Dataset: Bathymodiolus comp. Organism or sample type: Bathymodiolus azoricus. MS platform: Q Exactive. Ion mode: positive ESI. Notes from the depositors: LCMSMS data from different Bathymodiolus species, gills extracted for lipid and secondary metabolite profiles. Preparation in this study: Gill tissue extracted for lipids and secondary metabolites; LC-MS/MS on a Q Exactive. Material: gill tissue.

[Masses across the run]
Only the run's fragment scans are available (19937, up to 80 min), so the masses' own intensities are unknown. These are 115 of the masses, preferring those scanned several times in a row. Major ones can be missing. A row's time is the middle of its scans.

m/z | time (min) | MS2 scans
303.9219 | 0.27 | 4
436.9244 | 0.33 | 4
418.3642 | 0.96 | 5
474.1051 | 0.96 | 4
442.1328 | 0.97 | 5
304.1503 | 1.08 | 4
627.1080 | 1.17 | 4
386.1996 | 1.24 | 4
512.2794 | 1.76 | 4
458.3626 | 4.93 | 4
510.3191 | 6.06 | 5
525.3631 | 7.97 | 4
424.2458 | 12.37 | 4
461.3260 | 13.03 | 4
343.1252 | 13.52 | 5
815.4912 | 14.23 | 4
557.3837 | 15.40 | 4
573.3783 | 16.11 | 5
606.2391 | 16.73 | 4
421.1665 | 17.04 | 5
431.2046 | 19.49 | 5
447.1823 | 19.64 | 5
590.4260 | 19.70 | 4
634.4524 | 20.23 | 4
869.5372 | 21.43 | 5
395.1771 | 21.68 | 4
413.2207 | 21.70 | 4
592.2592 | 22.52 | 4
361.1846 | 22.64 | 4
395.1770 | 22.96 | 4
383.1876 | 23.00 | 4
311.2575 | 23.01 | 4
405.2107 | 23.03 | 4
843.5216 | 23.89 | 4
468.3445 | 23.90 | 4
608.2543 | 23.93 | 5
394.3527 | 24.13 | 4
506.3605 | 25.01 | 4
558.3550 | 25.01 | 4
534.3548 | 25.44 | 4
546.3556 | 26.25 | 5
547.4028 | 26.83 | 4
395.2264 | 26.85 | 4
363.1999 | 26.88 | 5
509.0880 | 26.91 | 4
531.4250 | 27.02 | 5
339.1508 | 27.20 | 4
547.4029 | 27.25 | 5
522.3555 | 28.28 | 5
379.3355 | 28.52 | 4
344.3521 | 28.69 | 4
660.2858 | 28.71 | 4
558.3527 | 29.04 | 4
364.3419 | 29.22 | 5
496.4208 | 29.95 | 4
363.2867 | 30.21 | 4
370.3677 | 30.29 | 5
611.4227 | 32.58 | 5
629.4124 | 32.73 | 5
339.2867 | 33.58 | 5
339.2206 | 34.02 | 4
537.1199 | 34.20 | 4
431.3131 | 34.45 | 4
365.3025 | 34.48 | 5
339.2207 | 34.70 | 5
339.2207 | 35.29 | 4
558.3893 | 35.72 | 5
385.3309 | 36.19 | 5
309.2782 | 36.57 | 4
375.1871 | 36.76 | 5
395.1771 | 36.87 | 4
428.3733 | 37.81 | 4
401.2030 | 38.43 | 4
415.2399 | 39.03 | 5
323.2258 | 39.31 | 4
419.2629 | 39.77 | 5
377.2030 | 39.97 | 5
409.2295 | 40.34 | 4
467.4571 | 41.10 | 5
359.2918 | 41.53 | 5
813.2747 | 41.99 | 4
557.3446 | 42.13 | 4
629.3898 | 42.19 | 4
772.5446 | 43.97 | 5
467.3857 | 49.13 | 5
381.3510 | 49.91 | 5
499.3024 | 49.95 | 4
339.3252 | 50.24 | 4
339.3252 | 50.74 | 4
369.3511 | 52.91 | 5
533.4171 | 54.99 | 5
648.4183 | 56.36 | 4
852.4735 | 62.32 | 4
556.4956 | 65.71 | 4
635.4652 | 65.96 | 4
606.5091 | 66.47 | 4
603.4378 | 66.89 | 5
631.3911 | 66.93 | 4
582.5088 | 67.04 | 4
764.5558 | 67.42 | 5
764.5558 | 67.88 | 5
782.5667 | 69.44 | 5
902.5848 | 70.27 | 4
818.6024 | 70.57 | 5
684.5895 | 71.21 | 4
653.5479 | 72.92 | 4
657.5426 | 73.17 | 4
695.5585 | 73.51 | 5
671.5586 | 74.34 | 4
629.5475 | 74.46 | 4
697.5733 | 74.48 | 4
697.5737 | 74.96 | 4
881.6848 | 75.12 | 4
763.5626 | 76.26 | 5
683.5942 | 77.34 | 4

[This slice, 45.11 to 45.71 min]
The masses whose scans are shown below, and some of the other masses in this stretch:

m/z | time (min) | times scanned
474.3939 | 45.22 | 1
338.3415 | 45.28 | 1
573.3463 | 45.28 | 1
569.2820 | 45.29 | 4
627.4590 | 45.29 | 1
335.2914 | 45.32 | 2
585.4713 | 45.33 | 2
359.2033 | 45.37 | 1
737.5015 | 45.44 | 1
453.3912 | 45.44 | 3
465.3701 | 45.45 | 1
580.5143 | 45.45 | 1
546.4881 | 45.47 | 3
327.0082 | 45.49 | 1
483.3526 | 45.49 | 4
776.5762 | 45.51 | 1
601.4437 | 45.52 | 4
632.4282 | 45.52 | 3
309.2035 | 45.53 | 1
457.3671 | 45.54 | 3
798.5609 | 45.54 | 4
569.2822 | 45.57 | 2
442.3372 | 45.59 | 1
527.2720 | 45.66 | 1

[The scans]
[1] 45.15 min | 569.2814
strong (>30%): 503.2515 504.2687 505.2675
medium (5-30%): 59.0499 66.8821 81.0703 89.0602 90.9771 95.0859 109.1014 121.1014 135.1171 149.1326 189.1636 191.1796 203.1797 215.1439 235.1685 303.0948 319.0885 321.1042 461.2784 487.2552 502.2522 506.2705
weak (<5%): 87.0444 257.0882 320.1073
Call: Mass differences fit CH2O2 + H2O to 505.2675. By mass alone: 149.1326 C11H17+, 135.1171 C10H15+, 121.1014 C9H13+, 109.1014 C8H13+, 95.0859 C7H11+, 89.0602 C4H9O2+, 81.0703 C6H9+.

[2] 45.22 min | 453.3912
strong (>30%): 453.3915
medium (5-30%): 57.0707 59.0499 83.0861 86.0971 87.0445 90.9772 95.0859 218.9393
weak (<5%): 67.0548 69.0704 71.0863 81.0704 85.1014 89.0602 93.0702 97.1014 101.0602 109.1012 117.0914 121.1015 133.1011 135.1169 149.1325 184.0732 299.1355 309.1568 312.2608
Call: By mass alone: 149.1325 C11H17+, 135.1169 C10H15+, 133.1011 C10H13+, 121.1015 C9H13+, 117.0914 C6H13O2+, 109.1012 C8H13+, 101.0602 C5H9O2+, 97.1014 C7H13+, 95.0859 C7H11+, 93.0702 C7H9+, 89.0602 C4H9O2+, 87.0445 C4H7O2+, 86.0971 C5H12N+, 85.1014 C6H13+, 83.0861 C6H11+, 81.0704 C6H9+, 71.0863 C5H11+, 69.0704 C5H9+, 67.0548 C5H7+, 59.0499 C3H7O+. Commonly read as 89.0602 (polyethylene glycol unit), though other structures fit.

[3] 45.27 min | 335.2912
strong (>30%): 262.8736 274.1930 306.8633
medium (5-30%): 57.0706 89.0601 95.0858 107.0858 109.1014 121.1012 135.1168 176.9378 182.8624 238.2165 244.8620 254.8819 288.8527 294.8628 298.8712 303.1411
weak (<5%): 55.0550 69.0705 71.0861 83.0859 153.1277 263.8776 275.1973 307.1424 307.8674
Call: By mass alone: 135.1168 C10H15+, 121.1012 C9H13+, 109.1014 C8H13+, 107.0858 C8H11+, 95.0858 C7H11+, 89.0601 C4H9O2+, 57.0706 C4H9+.

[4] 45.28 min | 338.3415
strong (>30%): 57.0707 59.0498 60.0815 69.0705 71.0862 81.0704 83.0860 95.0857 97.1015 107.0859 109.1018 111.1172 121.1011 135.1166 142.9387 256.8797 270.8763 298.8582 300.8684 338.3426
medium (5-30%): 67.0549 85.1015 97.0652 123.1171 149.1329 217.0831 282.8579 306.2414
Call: Composition C22H44NO+; not identified further. Possibly formed in the source.
Assigned peaks:
57.0707 = C4H9+
59.0498 = C3H7O+
60.0815 = C3H10N+
67.0549 = C5H7+
69.0705 = C5H9+
71.0862 = C5H11+
81.0704 = C6H9+
83.0860 = C6H11+
85.1015 = C6H13+
95.0857 = C7H11+
97.0652 = C6H9O+
97.1015 = C7H13+
107.0859 = C8H11+
109.1018 = C8H13+
111.1172 = C8H15+
121.1011 = C9H13+
123.1171 = C9H15+
135.1166 = C10H15+
149.1329 = C11H17+
338.3426 = precursor

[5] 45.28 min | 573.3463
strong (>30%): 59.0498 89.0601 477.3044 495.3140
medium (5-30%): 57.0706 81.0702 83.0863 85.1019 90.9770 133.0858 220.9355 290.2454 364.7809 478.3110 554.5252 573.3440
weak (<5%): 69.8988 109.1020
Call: By mass alone: 89.0601 C4H9O2+, 85.1019 C6H13+, 83.0863 C6H11+, 81.0702 C6H9+, 59.0498 C3H7O+, 57.0706 C4H9+. Commonly read as 89.0601 (polyethylene glycol unit), though other structures fit. Ranked ion formulas (unconfirmed): C31H49N4O4S+, score 0.12.

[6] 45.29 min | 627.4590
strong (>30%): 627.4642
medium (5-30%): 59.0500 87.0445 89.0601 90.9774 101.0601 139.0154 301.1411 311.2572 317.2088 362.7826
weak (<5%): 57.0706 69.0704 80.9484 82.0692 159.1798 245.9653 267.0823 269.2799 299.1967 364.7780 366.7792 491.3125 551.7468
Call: Best ion formula, uncertain: C37H64NaO6+.
Assigned peaks:
57.0706 = C4H9+
59.0500 = C3H7O+
69.0704 = C5H9+
87.0445 = C4H7O2+
101.0601 = C5H9O2+
301.1411 = C16H22NaO4+
311.2572 = C17H36NaO3+
317.2088 = C18H30NaO3+
627.4642 = precursor

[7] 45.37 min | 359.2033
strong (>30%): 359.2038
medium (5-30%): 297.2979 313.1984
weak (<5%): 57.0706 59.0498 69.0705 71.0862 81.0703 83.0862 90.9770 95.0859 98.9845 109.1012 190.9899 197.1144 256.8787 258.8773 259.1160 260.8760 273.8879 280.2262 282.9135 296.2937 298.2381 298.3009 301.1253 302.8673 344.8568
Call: Mass differences fit CH2O2 to 313.1984. By mass alone: 109.1012 C8H13+, 95.0859 C7H11+, 83.0862 C6H11+, 81.0703 C6H9+, 71.0862 C5H11+, 69.0705 C5H9+, 59.0498 C3H7O+, 57.0706 C4H9+.

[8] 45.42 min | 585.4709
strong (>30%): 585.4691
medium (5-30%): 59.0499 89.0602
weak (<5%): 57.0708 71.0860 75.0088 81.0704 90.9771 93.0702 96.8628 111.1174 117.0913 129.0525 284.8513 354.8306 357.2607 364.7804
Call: Likely formula C32H66O7 ([M+Na]+, ion C32H66NaO7+). Another ion of the same compound would help confirm this.
Assigned peaks:
57.0708 = C4H9+
59.0499 = C3H7O+
71.0860 = C5H11+
75.0088 = C2H3O3+
81.0704 = C6H9+
93.0702 = C7H9+
111.1174 = C8H15+
117.0913 = C6H13O2+
129.0525 = C4H10NaO3+
585.4691 = precursor

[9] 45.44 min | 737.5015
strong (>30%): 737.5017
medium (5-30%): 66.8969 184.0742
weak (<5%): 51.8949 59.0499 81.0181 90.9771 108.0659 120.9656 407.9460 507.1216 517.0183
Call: By mass alone: 108.0659 C3H10NO3+, 59.0499 C3H7O+.

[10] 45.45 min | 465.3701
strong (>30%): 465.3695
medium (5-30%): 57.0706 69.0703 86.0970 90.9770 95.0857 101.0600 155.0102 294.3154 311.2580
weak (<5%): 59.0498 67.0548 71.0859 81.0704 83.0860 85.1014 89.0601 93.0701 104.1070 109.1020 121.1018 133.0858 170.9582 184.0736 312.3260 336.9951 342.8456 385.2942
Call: By mass alone: 121.1018 C9H13+, 109.1020 C8H13+, 104.1070 C5H14NO+, 101.0600 C5H9O2+, 95.0857 C7H11+, 93.0701 C7H9+, 89.0601 C4H9O2+, 86.0970 C5H12N+, 85.1014 C6H13+, 83.0860 C6H11+, 81.0704 C6H9+, 71.0859 C5H11+, 69.0703 C5H9+, 67.0548 C5H7+, 59.0498 C3H7O+, 57.0706 C4H9+. Commonly read as 104.1070 (choline), 89.0601 (polyethylene glycol unit), though other structures fit.

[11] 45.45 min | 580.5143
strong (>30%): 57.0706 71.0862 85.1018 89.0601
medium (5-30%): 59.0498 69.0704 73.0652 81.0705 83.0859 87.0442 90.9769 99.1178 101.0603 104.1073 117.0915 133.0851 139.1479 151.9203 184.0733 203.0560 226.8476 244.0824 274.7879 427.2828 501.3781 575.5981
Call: Likely formula C32H66O7 ([M+NH4]+, ion C32H70NO7+).
Assigned peaks:
57.0706 = C4H9+
59.0498 = C3H7O+
69.0704 = C5H9+
71.0862 = C5H11+
73.0652 = C4H9O+
81.0705 = C6H9+
83.0859 = C6H11+
85.1018 = C6H13+
87.0442 = C4H7O2+
99.1178 = C7H15+
101.0603 = C5H9O2+
117.0915 = C6H13O2+
139.1479 = C10H19+
Chance of each structure for C32H66O7 [M+NH4]+:
CCCCCCCCCCCCCCCCCCCCOCCOCCOCCOCCOCCOCCO (in silico) 0.17
CCCCCCCCCCOCCOCCOCCOCCOCCOCCOCCCCCCCCCC 0.04
something else 0.79

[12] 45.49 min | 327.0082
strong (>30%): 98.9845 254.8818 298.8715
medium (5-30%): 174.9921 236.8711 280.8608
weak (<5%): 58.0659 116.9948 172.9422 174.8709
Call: Best ion formula, uncertain: C9H19Cl3O4P+. Some main peaks are unassigned, so the spectrum may be mixed.

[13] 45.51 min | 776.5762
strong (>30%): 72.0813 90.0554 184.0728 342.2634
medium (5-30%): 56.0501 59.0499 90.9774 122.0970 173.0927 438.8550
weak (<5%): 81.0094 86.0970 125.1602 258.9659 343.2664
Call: By mass alone: 173.0927 C7H13N2O3+, 122.0970 C8H12N+, 90.0554 C3H8NO2+, 72.0813 C4H10N+, 59.0499 C3H7O+, 56.0501 C3H6N+.

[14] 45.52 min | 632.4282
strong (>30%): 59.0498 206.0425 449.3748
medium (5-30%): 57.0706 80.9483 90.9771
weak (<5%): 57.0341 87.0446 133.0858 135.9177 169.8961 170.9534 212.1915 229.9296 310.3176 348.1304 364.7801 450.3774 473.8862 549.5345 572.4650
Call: By mass alone: 59.0498 C3H7O+, 57.0706 C4H9+.

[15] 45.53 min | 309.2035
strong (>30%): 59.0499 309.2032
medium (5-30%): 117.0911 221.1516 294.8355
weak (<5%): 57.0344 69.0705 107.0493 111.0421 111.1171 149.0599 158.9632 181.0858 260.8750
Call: [M+Na]+ of C16H30O4; a weak lead is 2,2,4-Trimethyl-1,3-pentadienol diisobutyrate, CC(C)C(=O)OCC(C)(C)C(OC(=O)C(C)C)C(C)C or something close to it.
Assigned peaks:
57.0344 = C3H5O+
59.0499 = C3H7O+
107.0493 = C7H7O+
111.0421 = C4H8NaO2+
111.1171 = C8H15+
117.0911 = C6H13O2+
221.1516 = C12H22NaO2+
309.2032 = precursor
Chance of each structure for C16H30O4 [M+Na]+:
2,2,4-Trimethyl-1,3-pentadienol diisobutyrate, CC(C)C(=O)OCC(C)(C)C(OC(=O)C(C)C)C(C)C 0.30
something else 0.70

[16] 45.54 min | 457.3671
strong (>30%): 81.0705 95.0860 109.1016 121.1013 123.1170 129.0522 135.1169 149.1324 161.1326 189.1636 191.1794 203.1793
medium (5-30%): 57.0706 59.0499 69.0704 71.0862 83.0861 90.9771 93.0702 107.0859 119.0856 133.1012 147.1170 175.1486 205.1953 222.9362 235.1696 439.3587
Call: Likely formula C30H48O3 ([M+H]+, ion C30H49O3+).
Assigned peaks:
57.0706 = C4H9+
59.0499 = C3H7O+
69.0704 = C5H9+
71.0862 = C5H11+
81.0705 = C6H9+
83.0861 = C6H11+
93.0702 = C7H9+
95.0860 = C7H11+
107.0859 = C8H11+
109.1016 = C8H13+
119.0856 = C9H11+
121.1013 = C9H13+
123.1170 = C9H15+
133.1012 = C10H13+
135.1169 = C10H15+
147.1170 = C11H15+
149.1324 = C11H17+
161.1326 = C12H17+
175.1486 = C13H19+
189.1636 = C14H21+
191.1794 = C14H23+
203.1793 = C15H23+
205.1953 = C15H25+
235.1696 = C15H23O2+
439.3587 = C30H47O2+

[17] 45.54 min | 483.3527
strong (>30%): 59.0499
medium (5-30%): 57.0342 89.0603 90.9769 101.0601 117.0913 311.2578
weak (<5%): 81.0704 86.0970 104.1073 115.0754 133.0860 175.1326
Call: Formula C24H50O9, ion [M+H]+. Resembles PPG (8) (CC(O)COC(C)COC(C)COC(C)COC(C)COC(C)COC(C)COC(C)CO) but not peak for peak; possibly an isomer.
Assigned peaks:
57.0342 = C3H5O+
59.0499 = C3H7O+
115.0754 = C6H11O2+
117.0913 = C6H13O2+
175.1326 = C9H19O3+

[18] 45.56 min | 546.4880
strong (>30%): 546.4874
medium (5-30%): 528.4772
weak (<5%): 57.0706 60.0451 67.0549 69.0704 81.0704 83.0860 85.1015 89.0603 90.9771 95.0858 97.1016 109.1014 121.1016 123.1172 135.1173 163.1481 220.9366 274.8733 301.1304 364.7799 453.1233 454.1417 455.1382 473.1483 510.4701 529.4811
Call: Best ion formula, uncertain: C35H64NO3+.
Assigned peaks:
57.0706 = C4H9+
60.0451 = C2H6NO+
67.0549 = C5H7+
69.0704 = C5H9+
81.0704 = C6H9+
83.0860 = C6H11+
85.1015 = C6H13+
95.0858 = C7H11+
97.1016 = C7H13+
109.1014 = C8H13+
121.1016 = C9H13+
123.1172 = C9H15+
135.1173 = C10H15+
163.1481 = C12H19+
510.4701 = C35H60NO+
528.4772 = C35H62NO2+
546.4874 = precursor

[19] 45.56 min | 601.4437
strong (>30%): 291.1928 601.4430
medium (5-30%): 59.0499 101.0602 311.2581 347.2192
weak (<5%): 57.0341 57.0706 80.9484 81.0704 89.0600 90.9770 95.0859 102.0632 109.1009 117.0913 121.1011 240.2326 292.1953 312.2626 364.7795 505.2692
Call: Best ion formula, uncertain: C35H62NaO6+.
Assigned peaks:
59.0499 = C3H7O+
101.0602 = C5H9O2+
291.1928 = C16H28NaO3+
311.2581 = C19H35O3+
347.2192 = C19H32NaO4+
601.4430 = precursor

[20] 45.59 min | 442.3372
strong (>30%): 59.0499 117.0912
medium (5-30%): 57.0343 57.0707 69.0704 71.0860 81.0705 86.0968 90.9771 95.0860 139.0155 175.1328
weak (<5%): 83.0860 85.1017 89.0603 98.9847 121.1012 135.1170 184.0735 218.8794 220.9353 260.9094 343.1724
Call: [M+NH4]+ of C21H44O8: PPG (7), CC(O)COC(C)COC(C)COC(C)COC(C)COC(C)COC(C)CO, or an isomer much like it.
Assigned peaks:
57.0343 = C3H5O+
57.0707 = C4H9+
59.0499 = C3H7O+
69.0704 = C5H9+
71.0860 = C5H11+
81.0705 = C6H9+
85.1017 = C6H13+
95.0860 = C7H11+
117.0912 = C6H13O2+
175.1328 = C9H19O3+
Chance of each structure for C21H44O8 [M+NH4]+:
PPG (7), CC(O)COC(C)COC(C)COC(C)COC(C)COC(C)COC(C)CO 0.33
CC(O)COCC(C)OCC(C)OCC(C)OCC(C)OCC(C)OCC(C)O 0.06
something else 0.61

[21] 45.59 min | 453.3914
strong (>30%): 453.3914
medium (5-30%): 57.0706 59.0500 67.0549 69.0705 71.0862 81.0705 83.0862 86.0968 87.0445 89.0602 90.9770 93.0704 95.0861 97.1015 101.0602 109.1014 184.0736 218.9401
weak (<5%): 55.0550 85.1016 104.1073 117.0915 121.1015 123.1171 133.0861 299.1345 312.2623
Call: By mass alone: 133.0861 C6H13O3+, 123.1171 C9H15+, 121.1015 C9H13+, 117.0915 C6H13O2+, 109.1014 C8H13+, 104.1073 C5H14NO+, 101.0602 C5H9O2+, 97.1015 C7H13+, 95.0861 C7H11+, 93.0704 C7H9+, 89.0602 C4H9O2+, 87.0445 C4H7O2+, 86.0968 C5H12N+, 85.1016 C6H13+, 83.0862 C6H11+, 81.0705 C6H9+, 71.0862 C5H11+, 69.0705 C5H9+, 67.0549 C5H7+, 57.0706 C4H9+, 55.0550 C4H7+. Commonly read as 89.0602 (polyethylene glycol unit), though other structures fit.

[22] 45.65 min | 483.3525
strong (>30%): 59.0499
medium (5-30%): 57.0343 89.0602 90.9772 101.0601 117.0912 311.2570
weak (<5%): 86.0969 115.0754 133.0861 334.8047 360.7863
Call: [M+H]+ of C24H50O9. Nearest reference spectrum PPG (8), CC(O)COC(C)COC(C)COC(C)COC(C)COC(C)COC(C)COC(C)CO; the fit is partial, so an isomer is as likely.
Assigned peaks:
57.0343 = C3H5O+
59.0499 = C3H7O+
115.0754 = C6H11O2+
117.0912 = C6H13O2+

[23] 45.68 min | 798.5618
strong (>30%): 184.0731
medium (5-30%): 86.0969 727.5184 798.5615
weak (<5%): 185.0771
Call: [M+H]+ of PC 36:4;O, C44H80NO9P.
Assigned peaks:
86.0969 = C5H12N+
184.0731 = C5H15NO4P+
798.5615 = precursor

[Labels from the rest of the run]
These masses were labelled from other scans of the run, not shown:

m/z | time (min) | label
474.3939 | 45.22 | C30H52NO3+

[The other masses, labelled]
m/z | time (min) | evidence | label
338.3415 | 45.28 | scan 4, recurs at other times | C22H44NO+ (perhaps background, or a peak's tail)
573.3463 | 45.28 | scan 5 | unlabelled
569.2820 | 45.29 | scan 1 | unlabelled
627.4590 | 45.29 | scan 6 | tentatively C37H64NaO6+
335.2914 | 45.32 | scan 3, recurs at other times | unlabelled (perhaps background, or a peak's tail)
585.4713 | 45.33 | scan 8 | probably C32H66O7 [M+Na]+, in a PEG-type series, so probably a contaminant
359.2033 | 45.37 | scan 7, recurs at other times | unlabelled (perhaps background, or a peak's tail)
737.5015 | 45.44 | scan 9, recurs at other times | unlabelled (perhaps background, or a peak's tail)
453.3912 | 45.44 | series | probably an ethoxylated polymer, in a series with steps of C2H4O
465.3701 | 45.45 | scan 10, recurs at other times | unlabelled (perhaps background, or a peak's tail)
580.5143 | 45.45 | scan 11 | probably C32H66O7 [M+NH4]+
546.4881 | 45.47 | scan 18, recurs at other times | tentatively C35H64NO3+ (perhaps background, or a peak's tail)
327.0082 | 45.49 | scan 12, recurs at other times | tentatively C9H19Cl3O4P+ (the spectrum may be mixed) (perhaps background, or a peak's tail)
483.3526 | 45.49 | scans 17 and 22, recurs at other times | tentatively PPG (8) or an isomer, C24H50O9 [M+H]+, usually a lab contaminant (perhaps background, or a peak's tail)
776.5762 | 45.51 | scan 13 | unlabelled
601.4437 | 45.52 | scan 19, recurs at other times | tentatively C35H62NaO6+ (perhaps background, or a peak's tail)
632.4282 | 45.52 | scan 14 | unlabelled
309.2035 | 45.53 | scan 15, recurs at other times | tentatively 2,2,4-Trimethyl-1,3-pentadienol diisobutyrate or an isomer, C16H30O4 [M+Na]+, usually a lab contaminant (perhaps background, or a peak's tail)
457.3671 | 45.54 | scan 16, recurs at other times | probably C30H48O3 [M+H]+ (perhaps background, or a peak's tail)
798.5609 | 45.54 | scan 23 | PC 36:4;O, C44H80NO9P [M+H]+
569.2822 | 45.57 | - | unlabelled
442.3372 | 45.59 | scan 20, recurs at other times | PPG (7) or an isomer, C21H44O8 [M+NH4]+, usually a lab contaminant (perhaps background, or a peak's tail)
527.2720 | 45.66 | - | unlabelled